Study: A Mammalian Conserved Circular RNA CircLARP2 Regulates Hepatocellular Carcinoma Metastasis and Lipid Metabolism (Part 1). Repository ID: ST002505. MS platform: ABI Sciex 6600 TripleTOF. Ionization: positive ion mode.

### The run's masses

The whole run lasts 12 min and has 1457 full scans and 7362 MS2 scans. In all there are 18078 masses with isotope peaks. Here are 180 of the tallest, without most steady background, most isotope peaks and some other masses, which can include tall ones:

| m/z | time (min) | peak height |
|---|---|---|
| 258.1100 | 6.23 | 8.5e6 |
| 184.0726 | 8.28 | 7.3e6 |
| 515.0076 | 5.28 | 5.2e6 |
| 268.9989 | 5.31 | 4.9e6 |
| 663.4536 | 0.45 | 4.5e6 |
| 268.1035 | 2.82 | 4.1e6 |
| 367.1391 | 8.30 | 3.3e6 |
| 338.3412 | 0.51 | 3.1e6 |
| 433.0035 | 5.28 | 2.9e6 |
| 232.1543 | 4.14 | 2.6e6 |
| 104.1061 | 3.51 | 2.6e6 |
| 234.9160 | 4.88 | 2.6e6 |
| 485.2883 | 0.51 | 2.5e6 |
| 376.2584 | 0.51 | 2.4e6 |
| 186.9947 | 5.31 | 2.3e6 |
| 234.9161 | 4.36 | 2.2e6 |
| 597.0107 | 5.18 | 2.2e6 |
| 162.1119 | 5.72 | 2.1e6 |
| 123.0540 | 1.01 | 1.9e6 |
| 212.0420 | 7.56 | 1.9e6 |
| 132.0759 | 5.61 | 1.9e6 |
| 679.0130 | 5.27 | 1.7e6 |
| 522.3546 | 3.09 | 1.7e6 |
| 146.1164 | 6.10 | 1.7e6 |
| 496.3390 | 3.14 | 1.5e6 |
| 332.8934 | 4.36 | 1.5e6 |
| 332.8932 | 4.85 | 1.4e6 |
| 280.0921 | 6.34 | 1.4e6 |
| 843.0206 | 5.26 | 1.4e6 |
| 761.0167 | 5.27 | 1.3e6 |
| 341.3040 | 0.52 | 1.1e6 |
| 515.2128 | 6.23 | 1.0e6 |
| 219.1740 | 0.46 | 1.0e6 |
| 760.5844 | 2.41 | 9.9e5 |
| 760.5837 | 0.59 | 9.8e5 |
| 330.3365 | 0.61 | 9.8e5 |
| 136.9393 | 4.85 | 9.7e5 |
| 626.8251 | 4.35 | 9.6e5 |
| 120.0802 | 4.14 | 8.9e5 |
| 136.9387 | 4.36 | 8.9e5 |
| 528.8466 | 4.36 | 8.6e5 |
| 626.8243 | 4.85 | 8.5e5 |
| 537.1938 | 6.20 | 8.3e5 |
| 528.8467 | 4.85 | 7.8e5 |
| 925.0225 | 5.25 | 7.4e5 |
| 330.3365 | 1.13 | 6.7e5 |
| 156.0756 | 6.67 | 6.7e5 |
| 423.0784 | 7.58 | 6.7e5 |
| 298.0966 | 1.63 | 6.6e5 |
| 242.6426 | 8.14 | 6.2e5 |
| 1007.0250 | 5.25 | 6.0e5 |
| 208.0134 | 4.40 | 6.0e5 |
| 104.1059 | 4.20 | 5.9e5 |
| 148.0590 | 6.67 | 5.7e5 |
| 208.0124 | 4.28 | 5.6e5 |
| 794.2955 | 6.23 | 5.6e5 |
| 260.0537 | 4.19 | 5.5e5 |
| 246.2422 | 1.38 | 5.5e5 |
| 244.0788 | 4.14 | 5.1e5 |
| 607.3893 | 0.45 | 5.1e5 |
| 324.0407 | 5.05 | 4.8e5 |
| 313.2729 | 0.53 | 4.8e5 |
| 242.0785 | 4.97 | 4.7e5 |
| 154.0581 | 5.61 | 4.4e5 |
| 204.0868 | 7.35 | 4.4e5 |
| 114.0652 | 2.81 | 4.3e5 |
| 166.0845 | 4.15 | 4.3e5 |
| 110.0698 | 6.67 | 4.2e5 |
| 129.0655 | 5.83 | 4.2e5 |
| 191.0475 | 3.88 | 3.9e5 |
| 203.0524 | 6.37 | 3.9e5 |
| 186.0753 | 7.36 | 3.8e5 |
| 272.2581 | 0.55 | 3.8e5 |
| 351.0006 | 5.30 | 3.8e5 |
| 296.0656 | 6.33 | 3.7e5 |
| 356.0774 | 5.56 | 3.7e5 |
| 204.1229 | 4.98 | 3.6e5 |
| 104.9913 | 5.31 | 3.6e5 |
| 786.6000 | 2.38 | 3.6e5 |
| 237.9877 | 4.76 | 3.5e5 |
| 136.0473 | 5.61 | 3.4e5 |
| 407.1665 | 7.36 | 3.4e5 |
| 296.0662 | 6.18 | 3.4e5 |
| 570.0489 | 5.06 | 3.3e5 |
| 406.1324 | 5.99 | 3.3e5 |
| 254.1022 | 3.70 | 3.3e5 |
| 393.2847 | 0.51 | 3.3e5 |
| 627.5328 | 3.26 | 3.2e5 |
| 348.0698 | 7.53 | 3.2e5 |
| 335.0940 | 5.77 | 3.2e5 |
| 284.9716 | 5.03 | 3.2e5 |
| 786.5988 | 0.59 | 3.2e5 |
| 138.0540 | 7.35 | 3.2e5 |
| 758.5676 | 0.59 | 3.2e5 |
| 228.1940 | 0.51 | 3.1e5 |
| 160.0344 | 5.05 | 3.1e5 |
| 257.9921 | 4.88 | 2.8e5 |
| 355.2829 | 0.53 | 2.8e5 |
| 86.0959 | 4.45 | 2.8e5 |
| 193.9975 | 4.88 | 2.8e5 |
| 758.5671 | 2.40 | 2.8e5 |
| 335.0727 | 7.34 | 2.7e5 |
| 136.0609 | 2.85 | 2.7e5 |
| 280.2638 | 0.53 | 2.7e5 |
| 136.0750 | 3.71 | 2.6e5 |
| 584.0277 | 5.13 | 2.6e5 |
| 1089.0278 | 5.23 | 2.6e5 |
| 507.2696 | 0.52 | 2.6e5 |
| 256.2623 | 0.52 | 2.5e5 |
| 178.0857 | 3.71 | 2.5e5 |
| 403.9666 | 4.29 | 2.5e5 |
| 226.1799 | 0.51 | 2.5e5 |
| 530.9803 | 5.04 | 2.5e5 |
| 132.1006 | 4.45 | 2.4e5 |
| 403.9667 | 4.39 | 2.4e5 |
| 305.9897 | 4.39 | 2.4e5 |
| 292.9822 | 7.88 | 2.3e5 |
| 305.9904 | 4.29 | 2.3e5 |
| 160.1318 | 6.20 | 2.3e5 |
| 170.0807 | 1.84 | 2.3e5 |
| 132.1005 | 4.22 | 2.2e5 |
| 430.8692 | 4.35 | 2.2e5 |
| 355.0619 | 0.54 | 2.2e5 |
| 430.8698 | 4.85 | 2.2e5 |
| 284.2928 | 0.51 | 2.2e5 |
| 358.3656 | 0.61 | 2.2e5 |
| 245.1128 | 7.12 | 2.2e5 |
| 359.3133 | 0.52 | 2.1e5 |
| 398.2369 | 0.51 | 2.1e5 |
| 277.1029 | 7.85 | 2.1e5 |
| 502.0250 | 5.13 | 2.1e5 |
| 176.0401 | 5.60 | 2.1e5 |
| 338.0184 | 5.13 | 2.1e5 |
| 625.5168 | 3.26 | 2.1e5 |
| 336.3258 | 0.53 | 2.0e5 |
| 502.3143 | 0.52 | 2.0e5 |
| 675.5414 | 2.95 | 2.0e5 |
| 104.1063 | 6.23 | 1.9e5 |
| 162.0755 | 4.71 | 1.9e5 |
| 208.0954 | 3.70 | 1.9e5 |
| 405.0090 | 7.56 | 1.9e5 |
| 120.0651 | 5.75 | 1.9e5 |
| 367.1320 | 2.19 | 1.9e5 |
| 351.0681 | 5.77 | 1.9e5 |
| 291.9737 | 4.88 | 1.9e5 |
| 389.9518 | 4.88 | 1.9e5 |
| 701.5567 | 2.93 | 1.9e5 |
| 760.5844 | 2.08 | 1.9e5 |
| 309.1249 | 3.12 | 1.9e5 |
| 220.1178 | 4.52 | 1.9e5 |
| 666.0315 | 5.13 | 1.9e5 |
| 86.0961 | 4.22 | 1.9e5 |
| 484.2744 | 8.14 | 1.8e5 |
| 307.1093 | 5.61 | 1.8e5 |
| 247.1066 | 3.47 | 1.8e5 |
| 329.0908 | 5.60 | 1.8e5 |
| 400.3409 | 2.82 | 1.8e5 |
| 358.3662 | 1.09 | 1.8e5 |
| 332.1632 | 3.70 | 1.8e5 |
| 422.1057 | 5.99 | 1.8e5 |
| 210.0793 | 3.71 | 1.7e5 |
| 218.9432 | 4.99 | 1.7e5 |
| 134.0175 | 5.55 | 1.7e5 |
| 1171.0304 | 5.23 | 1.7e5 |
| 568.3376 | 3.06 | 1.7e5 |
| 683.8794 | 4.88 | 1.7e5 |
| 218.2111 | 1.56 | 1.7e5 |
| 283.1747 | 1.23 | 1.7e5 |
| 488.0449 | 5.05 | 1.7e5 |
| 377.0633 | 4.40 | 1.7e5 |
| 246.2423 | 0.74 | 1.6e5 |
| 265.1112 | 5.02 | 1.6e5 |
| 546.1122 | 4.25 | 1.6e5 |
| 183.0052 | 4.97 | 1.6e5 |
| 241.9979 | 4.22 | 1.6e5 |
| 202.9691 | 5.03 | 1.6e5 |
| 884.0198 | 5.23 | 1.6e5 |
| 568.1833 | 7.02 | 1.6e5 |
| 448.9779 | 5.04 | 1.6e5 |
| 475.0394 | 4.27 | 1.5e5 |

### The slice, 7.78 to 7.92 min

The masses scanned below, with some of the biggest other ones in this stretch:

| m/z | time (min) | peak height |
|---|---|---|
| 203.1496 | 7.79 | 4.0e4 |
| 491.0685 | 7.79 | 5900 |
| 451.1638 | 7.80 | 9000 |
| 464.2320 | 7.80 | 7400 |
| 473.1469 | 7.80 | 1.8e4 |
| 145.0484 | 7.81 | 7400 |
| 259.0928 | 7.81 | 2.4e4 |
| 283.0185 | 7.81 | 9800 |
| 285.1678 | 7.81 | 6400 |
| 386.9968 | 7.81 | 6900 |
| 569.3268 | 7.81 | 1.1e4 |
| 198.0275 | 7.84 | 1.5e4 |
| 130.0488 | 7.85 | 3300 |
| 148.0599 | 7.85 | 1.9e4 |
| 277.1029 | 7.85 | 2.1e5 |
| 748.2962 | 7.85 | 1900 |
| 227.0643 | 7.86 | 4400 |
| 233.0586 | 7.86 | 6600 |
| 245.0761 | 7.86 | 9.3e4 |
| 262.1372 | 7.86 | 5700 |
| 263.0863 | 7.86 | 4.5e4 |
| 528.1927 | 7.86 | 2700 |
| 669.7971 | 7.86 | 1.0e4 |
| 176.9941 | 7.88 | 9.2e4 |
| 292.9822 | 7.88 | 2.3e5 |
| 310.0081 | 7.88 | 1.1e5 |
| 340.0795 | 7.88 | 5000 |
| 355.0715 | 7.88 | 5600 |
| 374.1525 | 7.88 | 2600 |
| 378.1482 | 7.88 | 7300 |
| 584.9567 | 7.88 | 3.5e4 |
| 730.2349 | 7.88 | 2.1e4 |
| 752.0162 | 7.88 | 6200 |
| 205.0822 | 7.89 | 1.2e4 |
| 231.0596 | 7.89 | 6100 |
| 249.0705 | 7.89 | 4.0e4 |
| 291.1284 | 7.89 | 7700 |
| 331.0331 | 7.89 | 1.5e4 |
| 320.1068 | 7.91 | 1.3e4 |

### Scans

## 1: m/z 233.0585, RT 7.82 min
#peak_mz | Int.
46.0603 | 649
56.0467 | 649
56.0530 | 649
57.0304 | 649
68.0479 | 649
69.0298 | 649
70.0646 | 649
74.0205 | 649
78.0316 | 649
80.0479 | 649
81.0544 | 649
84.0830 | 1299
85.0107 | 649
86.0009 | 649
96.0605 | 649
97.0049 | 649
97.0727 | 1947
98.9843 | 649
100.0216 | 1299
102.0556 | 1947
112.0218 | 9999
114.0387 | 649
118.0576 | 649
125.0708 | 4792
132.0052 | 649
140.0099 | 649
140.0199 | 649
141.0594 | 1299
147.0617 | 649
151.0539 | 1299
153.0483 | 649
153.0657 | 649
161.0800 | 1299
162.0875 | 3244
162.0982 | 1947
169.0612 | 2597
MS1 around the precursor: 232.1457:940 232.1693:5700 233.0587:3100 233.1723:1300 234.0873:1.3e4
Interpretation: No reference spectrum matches. No confident formula. By mass alone: 102.0556 C4H8NO2+, 70.0646 C4H8N+.

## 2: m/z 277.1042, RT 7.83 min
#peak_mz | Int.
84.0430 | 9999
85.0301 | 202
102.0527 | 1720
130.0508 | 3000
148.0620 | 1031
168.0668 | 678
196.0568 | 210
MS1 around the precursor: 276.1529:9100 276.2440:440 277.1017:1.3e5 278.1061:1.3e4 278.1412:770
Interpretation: Likely .gamma.-Glutamyl-L-glutamic Acid, NC(CCC(=O)NC(CCC(=O)O)C(=O)O)C(=O)O (C10H16N2O7, [M+H]+). Confidence 0.83. Class: Carboxylic acids and derivatives.
Structure candidates for C10H16N2O7 [M+H]+, most likely first: 83% .gamma.-Glutamyl-L-glutamic Acid, NC(CCC(=O)NC(CCC(=O)O)C(=O)O)C(=O)O; 5% Glu-glu, NC(CCC(=O)O)C(=O)NC(CCC(=O)O)C(=O)O; 12% none of these
Annotated peaks: 84.0430 C4H6NO+ (loss of C6H11NO6); 130.0508 C5H8NO3+ (*C(=O)CCC(N)C(=O)O); 168.0668 C8H10NO3+ (loss of C2H7NO4)

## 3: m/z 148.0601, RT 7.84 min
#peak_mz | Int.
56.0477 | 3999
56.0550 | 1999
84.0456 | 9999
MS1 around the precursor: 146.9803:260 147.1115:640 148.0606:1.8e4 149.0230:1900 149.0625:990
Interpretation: [M+H]+ of C5H9NO4; a weak lead is glutamic acid, NC(CCC(=O)O)C(=O)O or something close to it. Confidence 0.52.
Structure candidates for C5H9NO4 [M+H]+, most likely first: 41% glutamic acid, NC(CCC(=O)O)C(=O)O; 5% 4-Hydroxyglutamate semialdehyde, NC(CC(O)C=O)C(=O)O; 54% none of these
Annotated peaks: 84.0456 C4H6NO+ (loss of CH2O2 + H2O)

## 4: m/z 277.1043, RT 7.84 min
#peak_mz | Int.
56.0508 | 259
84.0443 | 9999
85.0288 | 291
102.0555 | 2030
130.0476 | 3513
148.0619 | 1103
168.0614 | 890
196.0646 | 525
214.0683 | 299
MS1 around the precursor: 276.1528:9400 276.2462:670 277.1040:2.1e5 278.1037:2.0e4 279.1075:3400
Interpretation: [M+H]+, C10H16N2O7, N(C(=O)CCC(N)C(=O)O)C(CCC(=O)O)C(=O)O, .gamma.-Glutamyl-L-glutamic Acid [level 2]. Compound class: Organic acids and derivatives / Carboxylic acids and derivatives.
Annotated peaks: 56.0508 C3H6N+; 84.0443 C4H6NO+ (loss of C6H11NO6); 85.0288 C4H5O2+ (loss of C6H12N2O5); 102.0555 C4H8NO2+ (*CCC(N)C(=O)O); 148.0619 C5H10NO4+ (*NC(CCC(=O)O)C(=O)O)

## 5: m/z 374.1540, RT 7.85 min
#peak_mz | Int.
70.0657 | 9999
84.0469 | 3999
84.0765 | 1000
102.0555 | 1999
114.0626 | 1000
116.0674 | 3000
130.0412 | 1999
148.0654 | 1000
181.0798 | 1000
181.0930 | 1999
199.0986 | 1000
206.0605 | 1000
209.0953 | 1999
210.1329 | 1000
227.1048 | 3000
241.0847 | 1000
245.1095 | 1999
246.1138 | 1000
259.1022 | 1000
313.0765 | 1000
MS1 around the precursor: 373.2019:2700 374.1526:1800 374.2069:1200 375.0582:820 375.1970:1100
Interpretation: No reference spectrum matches. No confident formula. Neutral losses: C5H7NO3 to 245.1095. By mass alone: 102.0555 C4H8NO2+, 70.0657 C4H8N+. Often a marker: 70.0657 (proline immonium); isomers are possible.

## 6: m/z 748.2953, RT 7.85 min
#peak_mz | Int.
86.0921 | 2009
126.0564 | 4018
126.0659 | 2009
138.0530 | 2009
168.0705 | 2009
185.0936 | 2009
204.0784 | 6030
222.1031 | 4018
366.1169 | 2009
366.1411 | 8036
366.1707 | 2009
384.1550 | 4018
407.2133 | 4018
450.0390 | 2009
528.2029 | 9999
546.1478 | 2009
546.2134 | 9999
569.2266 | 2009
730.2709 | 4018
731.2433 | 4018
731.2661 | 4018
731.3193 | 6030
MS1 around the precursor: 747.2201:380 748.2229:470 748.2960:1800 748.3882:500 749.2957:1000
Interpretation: Tentative composition C28H50N3O20+. This scan alone may not settle the call. Confidence 0.75. The spectrum may be mixed.
Annotated peaks: 126.0564 C6H8NO2+; 126.0659 C5H8N3O+; 185.0936 C8H13N2O3+; 222.1031 C14H12N3+; 366.1707 C22H24NO4+; 384.1550 C20H22N3O5+; 450.0390 C11H16NO18+; 528.2029 C19H34N3O14+; 546.1478 C15H32NO20+; 546.2134 C19H36N3O15+; 731.2661 C28H47N2O20+ (loss of NH3)

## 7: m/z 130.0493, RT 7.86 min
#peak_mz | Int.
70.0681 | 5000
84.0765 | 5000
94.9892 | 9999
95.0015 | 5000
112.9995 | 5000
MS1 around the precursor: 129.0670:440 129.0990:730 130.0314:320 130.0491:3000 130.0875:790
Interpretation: Tentative composition C5H8NO3+. Much of the strong signal is not assigned to this ion.

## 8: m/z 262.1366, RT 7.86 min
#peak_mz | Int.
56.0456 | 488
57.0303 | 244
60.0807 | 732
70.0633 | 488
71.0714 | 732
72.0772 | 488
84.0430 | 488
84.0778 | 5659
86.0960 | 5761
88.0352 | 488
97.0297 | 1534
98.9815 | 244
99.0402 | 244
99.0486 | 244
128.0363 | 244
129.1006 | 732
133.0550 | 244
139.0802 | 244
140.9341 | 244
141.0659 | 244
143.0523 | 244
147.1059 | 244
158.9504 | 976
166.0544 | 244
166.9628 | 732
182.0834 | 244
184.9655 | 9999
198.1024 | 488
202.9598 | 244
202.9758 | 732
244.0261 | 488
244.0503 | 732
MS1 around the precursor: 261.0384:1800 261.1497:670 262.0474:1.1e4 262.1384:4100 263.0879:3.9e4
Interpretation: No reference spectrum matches. No confident formula. By mass alone: 60.0807 C3H10N+. The spectrum may be mixed.

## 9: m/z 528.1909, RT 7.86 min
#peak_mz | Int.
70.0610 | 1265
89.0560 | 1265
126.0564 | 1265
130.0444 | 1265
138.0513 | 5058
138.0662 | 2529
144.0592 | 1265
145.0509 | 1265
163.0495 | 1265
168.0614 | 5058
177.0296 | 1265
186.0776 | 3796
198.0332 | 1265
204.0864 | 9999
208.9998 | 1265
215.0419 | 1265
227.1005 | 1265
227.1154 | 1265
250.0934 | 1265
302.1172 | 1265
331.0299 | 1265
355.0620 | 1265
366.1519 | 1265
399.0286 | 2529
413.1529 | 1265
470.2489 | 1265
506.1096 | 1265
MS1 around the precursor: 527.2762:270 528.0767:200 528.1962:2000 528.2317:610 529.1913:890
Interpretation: C20H34NO15+; most likely C20H33NO15 as [M+H]+. No structure assigned. Confidence 0.70. Class: Organooxygen compounds.
Annotated peaks: 126.0564 C6H8NO2+; 145.0509 C6H9O4+; 186.0776 C8H12NO4+; 204.0864 C8H14NO5+; 250.0934 C9H16NO7+

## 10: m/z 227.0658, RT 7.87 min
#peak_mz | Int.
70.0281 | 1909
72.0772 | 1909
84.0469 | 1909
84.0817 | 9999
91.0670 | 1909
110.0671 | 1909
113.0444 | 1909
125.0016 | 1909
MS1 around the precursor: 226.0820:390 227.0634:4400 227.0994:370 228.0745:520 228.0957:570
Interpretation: Tentative composition C9H11N2O5+. This scan alone may not settle the call.

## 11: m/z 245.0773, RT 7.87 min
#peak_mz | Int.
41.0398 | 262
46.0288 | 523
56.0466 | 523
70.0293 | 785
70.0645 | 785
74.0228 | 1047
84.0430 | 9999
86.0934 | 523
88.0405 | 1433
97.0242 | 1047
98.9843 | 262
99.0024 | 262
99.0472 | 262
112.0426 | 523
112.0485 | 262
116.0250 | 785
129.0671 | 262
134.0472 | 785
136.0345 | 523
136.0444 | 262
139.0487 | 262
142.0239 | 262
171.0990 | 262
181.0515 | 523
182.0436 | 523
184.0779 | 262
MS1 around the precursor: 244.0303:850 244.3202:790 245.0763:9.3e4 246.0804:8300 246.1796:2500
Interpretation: Tentative composition C9H13N2O6+. Confidence 0.65.
Structure candidates, most likely first: 16% PyroGlu-Asp, O=C(O)CC(NC(=O)C1CCC(=O)N1)C(=O)O as [M+H]+; 4% Glutamylaspartate, NC(CCC(=O)NC(CC(=O)O)C(=O)O)C(=O)O as [M+H-H2O]+; 80% none of these
Annotated peaks: 46.0288 CH4NO+ (loss of C8H9NO5); 70.0293 C3H4NO+ (loss of C6H9NO5); 70.0645 C4H8N+ (loss of C5H5NO6); 74.0228 C2H4NO2+ (loss of C7H9NO4); 84.0430 C4H6NO+ (loss of C5H7NO5); 88.0405 C3H6NO2+ (loss of C6H7NO4); 182.0436 C8H8NO4+ (loss of CH5NO2)

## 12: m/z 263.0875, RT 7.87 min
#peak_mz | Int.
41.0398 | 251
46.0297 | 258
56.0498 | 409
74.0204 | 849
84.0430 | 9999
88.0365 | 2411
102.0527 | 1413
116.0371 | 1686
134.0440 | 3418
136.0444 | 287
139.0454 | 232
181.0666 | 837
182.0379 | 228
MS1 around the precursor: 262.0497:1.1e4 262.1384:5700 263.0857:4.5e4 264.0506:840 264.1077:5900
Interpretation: Tentatively Glutamylaspartate, NC(CCC(=O)NC(CC(=O)O)C(=O)O)C(=O)O (C9H14N2O7, [M+H]+). Confidence 0.63.
Structure candidates for C9H14N2O7 [M+H]+, most likely first: 63% Glutamylaspartate, NC(CCC(=O)NC(CC(=O)O)C(=O)O)C(=O)O; 37% none of these
Annotated peaks: 56.0498 C3H6N+; 84.0430 C4H6NO+ (loss of C5H9NO6); 134.0440 C4H8NO4+ (loss of C5H7NO3)

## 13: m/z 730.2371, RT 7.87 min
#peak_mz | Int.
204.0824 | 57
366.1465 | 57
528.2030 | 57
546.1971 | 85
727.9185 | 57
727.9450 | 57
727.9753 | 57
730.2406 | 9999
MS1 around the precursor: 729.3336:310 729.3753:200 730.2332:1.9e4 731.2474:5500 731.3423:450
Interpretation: Tentative composition C26H45NNaO21+. Confidence 0.59.
Structure candidates for C26H45NO21 [M+Na]+, most likely first: 11% CC(=O)NC1C(O)OC(CO)C(OC2OC(CO)C(O)C(OC3OC(CO)C(O)C(O)C3OC3OC(CO)C(O)C(O)C3O)C2O)C1O; 6% Man3GlcNAc, CC(=O)NC1C(O)OC(CO)C(OC2OC(COC3OC(CO)C(O)C(O)C3O)C(O)C(OC3OC(CO)C(O)C(O)C3O)C2O)C1O; 6% beta-GalpNAc-(1->3)-Galp-(1->4)-Galp-(1->4)-Glcp, CC(=O)NC1C(OC2C(O)C(CO)OC(OC3C(CO)OC(OC4C(CO)OC(O)C(O)C4O)C(O)C3O)C2O)OC(CO)C(O)C1O; 6% CC(=O)NC1C(OC2C(O)C(CO)OC(OC3C(O)C(CO)OC(OC4C(CO)OC(O)C(O)C4O)C3O)C2O)OC(CO)C(O)C1O; 5% beta-GalpNAc-(1->3)-Galp-(1->3)-Galp-(1->3)-Glcp, CC(=O)NC1C(OC2C(O)C(CO)OC(OC3C(O)C(CO)OC(OC4C(O)C(O)OC(CO)C4O)C3O)C2O)OC(CO)C(O)C1O; 66% none of these

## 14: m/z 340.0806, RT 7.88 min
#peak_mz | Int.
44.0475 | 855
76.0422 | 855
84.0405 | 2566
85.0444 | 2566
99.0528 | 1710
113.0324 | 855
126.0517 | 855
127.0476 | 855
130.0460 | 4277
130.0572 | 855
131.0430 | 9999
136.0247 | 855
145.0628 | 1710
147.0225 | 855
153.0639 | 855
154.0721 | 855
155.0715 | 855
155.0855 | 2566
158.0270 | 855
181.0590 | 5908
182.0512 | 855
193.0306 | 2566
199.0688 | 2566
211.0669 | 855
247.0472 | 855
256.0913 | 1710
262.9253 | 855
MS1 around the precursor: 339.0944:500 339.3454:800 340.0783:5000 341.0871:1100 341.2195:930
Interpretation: Composition C10H18N3O8S+; not identified further.

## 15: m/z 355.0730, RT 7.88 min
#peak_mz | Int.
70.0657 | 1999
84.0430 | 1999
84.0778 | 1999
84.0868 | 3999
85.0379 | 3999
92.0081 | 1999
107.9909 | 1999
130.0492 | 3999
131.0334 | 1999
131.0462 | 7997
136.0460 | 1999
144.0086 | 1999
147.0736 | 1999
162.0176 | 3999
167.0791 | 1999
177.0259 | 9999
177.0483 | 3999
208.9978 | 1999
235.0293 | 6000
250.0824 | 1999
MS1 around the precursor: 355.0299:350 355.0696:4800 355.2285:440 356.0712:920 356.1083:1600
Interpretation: [M+H]+ of C10H18N4O6S2; a weak lead is Cys-Gly disulfide, NC(CSSCC(N)C(=O)NCC(=O)O)C(=O)NCC(=O)O or something close to it. Confidence 0.69. Class: Carboxylic acids and derivatives. This scan alone may not settle the call.
Annotated peaks: 70.0657 C4H8N+; 130.0492 C5H8NO3+; 131.0334 C5H7O4+; 131.0462 C4H7N2O3+; 177.0483 C9H9N2S+

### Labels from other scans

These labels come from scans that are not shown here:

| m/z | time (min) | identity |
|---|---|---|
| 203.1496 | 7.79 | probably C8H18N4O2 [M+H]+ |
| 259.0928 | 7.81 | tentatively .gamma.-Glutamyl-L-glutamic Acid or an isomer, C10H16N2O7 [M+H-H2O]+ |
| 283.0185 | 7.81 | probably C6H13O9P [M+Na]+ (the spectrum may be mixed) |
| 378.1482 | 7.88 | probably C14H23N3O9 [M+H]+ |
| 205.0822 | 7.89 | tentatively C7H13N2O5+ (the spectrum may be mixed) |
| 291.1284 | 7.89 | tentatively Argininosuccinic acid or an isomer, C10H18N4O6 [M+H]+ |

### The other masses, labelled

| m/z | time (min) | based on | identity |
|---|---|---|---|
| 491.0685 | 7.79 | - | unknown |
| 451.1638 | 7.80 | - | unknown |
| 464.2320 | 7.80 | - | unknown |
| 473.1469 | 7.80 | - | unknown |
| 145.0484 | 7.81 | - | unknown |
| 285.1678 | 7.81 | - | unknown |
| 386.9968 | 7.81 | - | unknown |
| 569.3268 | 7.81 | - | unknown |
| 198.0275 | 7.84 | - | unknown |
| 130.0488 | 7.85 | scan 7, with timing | C5H8NO3+, probably an in-source fragment of the molecule that gives 355.0715 (tentatively Cys-Gly disulfide or an isomer) |
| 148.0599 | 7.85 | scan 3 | tentatively glutamic acid or an isomer, C5H9NO4 [M+H]+ |
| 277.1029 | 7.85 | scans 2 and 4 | likely .gamma.-Glutamyl-L-glutamic Acid, C10H16N2O7 [M+H]+ |
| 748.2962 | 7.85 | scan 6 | tentatively C28H50N3O20+ (the spectrum may be mixed) |
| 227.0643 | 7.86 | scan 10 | tentatively C9H11N2O5+ |
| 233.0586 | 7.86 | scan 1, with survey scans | probably an isotope peak of 231.0596 |
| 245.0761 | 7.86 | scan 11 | tentatively C9H13N2O6+ |
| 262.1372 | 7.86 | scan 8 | unknown |
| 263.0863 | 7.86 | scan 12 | tentatively Glutamylaspartate, C9H14N2O7 [M+H]+ |
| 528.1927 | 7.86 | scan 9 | probably C20H33NO15 [M+H]+ |
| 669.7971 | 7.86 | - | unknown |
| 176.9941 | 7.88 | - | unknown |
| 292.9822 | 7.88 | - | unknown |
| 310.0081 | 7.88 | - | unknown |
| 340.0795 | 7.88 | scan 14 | probably C10H18N3O8S+ |
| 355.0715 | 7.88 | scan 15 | tentatively Cys-Gly disulfide or an isomer, C10H18N4O6S2 [M+H]+ |
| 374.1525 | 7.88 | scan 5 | unknown |
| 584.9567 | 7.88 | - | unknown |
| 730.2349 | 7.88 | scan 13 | tentatively C26H45NNaO21+ |
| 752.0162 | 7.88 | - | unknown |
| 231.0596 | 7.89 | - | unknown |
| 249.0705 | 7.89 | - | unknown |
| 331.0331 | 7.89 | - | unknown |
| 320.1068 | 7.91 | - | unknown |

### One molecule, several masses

- At 7.88 min, 2 masses probably come from one molecule, tentatively Cys-Gly disulfide or an isomer (C10H18N4O6S2): 355.0715 [M+H]+ and 130.0488 fragment.